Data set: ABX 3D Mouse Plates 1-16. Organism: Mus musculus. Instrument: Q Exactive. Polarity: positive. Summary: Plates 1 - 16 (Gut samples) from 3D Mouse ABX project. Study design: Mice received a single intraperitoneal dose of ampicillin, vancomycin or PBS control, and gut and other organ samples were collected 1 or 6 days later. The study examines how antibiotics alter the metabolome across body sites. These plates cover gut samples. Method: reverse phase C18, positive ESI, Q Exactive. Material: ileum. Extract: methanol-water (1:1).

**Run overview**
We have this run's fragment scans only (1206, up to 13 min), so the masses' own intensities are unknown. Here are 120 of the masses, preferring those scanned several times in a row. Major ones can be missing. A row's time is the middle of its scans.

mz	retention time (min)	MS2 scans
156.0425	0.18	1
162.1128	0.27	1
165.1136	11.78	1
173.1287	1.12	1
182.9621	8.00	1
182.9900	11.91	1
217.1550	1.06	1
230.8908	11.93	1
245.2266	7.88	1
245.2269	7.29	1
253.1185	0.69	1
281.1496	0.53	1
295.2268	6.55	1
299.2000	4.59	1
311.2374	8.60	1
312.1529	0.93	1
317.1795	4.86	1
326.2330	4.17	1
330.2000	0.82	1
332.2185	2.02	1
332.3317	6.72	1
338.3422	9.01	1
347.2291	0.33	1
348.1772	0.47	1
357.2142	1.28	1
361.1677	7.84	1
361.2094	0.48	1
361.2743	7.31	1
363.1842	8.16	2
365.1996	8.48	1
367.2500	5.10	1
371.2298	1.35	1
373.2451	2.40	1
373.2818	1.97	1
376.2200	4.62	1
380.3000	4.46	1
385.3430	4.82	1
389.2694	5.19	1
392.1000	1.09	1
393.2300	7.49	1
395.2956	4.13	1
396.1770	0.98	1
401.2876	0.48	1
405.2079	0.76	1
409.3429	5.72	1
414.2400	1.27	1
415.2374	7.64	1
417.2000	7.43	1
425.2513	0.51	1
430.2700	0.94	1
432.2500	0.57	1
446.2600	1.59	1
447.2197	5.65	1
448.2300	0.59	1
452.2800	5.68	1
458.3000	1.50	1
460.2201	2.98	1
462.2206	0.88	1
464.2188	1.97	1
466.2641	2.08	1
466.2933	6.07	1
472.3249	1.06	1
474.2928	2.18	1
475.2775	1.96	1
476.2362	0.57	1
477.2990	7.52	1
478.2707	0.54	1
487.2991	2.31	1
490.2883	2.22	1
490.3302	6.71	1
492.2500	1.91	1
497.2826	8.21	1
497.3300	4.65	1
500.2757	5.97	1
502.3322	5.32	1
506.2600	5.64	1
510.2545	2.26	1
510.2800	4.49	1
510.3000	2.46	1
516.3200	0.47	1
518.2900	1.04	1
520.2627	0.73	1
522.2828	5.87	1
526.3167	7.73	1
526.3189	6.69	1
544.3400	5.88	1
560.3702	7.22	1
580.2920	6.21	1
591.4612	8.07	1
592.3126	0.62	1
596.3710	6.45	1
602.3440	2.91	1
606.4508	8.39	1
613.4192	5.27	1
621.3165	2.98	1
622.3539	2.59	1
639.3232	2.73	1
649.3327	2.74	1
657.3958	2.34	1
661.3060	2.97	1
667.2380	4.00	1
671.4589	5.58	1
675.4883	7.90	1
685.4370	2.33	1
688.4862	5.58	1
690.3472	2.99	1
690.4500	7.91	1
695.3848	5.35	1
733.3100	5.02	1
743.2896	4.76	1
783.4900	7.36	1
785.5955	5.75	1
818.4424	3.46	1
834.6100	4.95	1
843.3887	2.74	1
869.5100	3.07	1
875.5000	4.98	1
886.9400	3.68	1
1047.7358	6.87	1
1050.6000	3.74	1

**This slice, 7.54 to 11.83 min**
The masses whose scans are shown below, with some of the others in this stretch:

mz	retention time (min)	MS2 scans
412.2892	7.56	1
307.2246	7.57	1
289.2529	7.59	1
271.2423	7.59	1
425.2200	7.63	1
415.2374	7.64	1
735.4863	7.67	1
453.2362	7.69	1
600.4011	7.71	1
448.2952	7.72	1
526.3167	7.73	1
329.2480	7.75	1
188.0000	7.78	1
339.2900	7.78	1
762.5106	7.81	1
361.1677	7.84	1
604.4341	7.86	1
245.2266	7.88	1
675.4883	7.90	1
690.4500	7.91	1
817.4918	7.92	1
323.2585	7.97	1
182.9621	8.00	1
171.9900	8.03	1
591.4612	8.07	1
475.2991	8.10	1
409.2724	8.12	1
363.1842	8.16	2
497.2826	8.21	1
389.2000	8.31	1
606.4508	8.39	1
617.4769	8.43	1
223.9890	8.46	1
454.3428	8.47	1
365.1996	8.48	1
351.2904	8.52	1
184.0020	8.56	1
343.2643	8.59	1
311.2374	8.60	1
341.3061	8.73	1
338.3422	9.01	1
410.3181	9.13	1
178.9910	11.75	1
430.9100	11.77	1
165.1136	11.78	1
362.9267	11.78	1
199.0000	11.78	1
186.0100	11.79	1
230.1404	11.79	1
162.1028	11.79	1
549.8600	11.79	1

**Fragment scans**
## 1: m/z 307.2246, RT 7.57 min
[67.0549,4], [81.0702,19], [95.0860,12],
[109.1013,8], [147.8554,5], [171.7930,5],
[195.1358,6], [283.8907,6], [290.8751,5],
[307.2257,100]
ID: The ion is C17H32NaO3+. This ion alone may not settle the call. Confidence 0.95.

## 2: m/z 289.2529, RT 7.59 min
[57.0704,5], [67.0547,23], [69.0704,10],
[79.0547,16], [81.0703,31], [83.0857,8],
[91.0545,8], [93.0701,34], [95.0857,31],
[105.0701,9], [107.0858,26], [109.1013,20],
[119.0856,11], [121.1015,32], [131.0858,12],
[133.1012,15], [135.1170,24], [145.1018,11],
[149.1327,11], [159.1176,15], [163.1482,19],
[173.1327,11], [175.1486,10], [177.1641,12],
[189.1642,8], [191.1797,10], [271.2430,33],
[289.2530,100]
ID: The ion is C20H33O+. Confidence 1.00. Class: Fatty Acyls.

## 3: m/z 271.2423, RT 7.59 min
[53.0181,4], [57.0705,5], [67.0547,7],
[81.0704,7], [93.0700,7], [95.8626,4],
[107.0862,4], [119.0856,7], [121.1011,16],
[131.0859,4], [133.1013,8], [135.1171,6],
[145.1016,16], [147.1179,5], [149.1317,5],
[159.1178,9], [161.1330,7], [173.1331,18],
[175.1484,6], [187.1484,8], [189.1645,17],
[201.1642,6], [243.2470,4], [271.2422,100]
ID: Peaks explained: 189.1645 C14H21+, 187.1484 C14H19+, 173.1331 C13H17+, 159.1178 C12H15+, 145.1016 C11H13+, 121.1011 C9H13+. The ion is C20H31+. Confidence 1.00.

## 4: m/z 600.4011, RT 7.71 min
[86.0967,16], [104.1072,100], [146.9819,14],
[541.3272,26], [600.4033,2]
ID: Fragment formulas: 541.3272 C27H51NaO7P+, 146.9819 C2H5NaO4P+, 104.1072 C5H14NO+, 86.0967 C5H12N+. Lipid LPC 22:1 (C30H60NO7P, [M+Na]+); chains and positions are not fixed. Confidence 0.92.

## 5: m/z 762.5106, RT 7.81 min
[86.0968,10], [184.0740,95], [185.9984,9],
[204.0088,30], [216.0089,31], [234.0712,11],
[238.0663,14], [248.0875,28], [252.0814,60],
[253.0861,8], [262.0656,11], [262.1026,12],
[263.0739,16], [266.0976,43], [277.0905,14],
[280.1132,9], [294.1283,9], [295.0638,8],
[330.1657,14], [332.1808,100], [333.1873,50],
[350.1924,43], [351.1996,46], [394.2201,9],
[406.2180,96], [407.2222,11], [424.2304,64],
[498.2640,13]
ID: Formula only (level 4): ion C43H73NO8P+; adduct uncertain.

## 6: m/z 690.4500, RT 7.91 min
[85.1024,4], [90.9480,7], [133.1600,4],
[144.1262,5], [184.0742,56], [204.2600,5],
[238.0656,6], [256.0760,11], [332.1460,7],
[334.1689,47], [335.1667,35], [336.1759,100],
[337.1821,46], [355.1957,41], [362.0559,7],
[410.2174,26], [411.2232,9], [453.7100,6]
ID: Precursor ion composition C39H65NO7P+; no structure assigned.

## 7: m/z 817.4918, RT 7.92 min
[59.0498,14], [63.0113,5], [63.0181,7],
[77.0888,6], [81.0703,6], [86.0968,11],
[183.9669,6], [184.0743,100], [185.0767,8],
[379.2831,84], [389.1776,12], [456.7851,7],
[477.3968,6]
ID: Fragments with one fitting formula: 86.0968 C5H12N+, 81.0703 C6H9+, 59.0498 C3H7O+.

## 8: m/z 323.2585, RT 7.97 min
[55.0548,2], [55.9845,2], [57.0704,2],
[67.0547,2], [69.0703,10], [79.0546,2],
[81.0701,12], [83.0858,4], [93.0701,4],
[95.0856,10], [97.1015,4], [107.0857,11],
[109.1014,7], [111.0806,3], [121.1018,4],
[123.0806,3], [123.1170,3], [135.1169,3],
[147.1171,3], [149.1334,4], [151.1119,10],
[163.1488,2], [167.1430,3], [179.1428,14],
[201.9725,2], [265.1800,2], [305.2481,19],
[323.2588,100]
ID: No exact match. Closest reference: 8-hydroxy-8-(3-octyloxiran-2-yl)octanoic acid, CCCCCCCCC1OC1C(O)CCCCCCC(=O)O ([M+H-H2O]+ 297.2424), shifted by +26.0157 (+C2H2). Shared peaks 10, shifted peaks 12. Ion formula C20H35O3+. The scaffold is a hypothesis.

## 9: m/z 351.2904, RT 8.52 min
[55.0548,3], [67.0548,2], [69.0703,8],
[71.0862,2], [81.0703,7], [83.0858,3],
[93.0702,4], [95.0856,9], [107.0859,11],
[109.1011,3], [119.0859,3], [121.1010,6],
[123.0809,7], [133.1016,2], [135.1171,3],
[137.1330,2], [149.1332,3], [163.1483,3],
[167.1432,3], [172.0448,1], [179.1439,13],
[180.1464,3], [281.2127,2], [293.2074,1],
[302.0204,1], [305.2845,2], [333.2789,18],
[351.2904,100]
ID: The ion is C22H39O3+. Confidence 1.00.

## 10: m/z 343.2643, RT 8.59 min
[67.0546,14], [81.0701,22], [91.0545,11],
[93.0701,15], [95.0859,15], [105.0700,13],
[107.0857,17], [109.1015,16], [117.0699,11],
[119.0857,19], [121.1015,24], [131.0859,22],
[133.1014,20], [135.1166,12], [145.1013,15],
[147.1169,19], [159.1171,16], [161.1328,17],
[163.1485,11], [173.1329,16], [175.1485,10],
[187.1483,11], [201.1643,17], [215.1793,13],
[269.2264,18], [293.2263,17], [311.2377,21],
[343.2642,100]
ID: Fragment formulas: 121.1015 C9H13+, 81.0701 C6H9+. The ion is C23H35O2+. Confidence 1.00. Class: Fatty Acyls.

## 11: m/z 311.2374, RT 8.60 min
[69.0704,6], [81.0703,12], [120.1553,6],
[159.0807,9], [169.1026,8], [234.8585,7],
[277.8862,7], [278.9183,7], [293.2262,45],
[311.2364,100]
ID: Losses from the precursor: H2O to 293.2262. Tentative composition C22H31O+. Confidence 0.88.
Ranked candidates:
CC12CCC(O)CC1CCC1C2CCC23CC=CC(=O)C2CCC13 as [M+H-H2O]+ (0.09)
CC12CCC(O)CC1CCC1C2CCC23C=CC(=O)CC2CCC13 as [M+H-H2O]+ (0.05)
CC(C)=CCCC1=CC(c2ccccc2)C2CCCCC2(O)C1 as [M+H]+ (0.04)
other (0.82)

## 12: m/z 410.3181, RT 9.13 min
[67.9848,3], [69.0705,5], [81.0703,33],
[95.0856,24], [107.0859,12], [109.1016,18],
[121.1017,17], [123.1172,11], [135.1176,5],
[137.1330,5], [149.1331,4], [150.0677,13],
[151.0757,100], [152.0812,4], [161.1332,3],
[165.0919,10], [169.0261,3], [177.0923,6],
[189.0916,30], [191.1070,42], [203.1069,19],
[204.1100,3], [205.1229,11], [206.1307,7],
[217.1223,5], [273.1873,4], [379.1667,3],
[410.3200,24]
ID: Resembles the [M]+ spectrum of delta-Tocotrienol (CC(C)=CCCC(C)=CCCC(C)=CCCC1(C)CCc2cc(O)cc(C)c2O1, m/z 396.3023); the precursor differs by +CH2. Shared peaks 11, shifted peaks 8. That gives C28H42O2+. Reads as one more CH2 (methylated form or homolog). The scaffold is a hypothesis.

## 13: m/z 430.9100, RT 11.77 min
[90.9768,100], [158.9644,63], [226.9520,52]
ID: Likely salt cluster ion. Confidence 0.80.

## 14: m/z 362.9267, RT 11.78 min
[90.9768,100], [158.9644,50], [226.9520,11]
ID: Likely salt cluster ion. Confidence 0.94.

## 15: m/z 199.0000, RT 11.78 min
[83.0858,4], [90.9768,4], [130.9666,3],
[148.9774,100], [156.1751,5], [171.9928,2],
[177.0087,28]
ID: Likely inorganic or metal-containing ion. This scan alone may not settle the call. Confidence 0.78.

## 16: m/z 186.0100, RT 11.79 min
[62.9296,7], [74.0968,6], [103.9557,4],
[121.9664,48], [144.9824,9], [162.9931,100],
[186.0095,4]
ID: Likely inorganic or metal-containing ion. Confidence 0.80.

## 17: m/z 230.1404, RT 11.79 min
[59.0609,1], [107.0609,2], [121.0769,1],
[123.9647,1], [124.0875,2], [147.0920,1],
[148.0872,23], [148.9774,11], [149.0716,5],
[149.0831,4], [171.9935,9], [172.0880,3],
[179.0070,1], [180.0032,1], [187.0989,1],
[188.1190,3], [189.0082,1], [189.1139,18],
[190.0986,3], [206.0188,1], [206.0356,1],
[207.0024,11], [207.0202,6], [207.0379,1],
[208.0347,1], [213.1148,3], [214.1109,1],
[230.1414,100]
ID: Losses from the precursor: NH3 to 213.1148. The ion is C12H16N5+. This scan alone may not settle the call. Confidence 0.98.

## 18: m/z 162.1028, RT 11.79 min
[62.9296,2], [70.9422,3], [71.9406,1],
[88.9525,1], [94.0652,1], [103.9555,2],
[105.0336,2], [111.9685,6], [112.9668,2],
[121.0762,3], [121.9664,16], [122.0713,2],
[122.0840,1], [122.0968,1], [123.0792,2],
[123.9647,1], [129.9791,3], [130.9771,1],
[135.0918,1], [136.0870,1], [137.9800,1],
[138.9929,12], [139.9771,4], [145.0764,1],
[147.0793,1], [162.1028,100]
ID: The ion is C9H12N3+. This scan alone may not settle the call.

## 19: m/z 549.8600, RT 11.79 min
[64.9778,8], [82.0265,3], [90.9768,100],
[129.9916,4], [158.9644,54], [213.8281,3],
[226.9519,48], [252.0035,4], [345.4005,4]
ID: Likely inorganic or metal-containing ion. Confidence 0.80.

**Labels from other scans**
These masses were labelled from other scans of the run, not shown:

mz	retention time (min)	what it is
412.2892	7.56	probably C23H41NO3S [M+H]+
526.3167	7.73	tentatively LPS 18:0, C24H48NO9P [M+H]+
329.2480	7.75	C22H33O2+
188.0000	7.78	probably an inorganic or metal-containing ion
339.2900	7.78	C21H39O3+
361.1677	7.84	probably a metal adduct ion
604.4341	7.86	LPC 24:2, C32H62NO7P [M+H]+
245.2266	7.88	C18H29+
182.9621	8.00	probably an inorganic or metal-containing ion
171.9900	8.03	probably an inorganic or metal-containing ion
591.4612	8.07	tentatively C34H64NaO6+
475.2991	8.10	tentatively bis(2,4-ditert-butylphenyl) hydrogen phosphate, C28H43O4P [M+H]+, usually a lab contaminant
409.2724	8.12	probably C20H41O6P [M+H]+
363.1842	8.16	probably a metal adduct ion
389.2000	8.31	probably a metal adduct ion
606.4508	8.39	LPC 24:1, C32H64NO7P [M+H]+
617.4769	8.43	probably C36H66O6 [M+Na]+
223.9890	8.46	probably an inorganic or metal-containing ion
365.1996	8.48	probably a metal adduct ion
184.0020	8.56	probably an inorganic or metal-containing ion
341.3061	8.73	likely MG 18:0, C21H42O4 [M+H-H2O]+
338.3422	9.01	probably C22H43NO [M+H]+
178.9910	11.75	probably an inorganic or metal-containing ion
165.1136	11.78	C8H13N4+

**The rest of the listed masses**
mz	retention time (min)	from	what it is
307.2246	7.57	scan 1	probably C17H32NaO3+
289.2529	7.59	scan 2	C20H33O+
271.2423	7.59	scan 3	C20H31+
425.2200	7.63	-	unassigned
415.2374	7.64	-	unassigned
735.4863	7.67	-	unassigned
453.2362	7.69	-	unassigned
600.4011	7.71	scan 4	LPC 22:1, C30H60NO7P [M+Na]+
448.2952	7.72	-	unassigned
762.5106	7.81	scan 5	C43H73NO8P+
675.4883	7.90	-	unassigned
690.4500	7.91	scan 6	C39H65NO7P+
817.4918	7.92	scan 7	unassigned
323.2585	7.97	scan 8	C20H35O3+
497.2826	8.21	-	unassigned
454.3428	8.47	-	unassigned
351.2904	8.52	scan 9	C22H39O3+
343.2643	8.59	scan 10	C23H35O2+
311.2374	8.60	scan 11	tentatively C22H31O+
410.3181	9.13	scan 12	C28H42O2+
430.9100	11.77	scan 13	probably a salt cluster ion
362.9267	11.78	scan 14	probably a salt cluster ion
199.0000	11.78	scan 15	probably an inorganic or metal-containing ion
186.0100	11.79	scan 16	probably an inorganic or metal-containing ion
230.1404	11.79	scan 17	probably C12H16N5+
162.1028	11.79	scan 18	probably C9H12N3+
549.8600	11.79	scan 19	probably an inorganic or metal-containing ion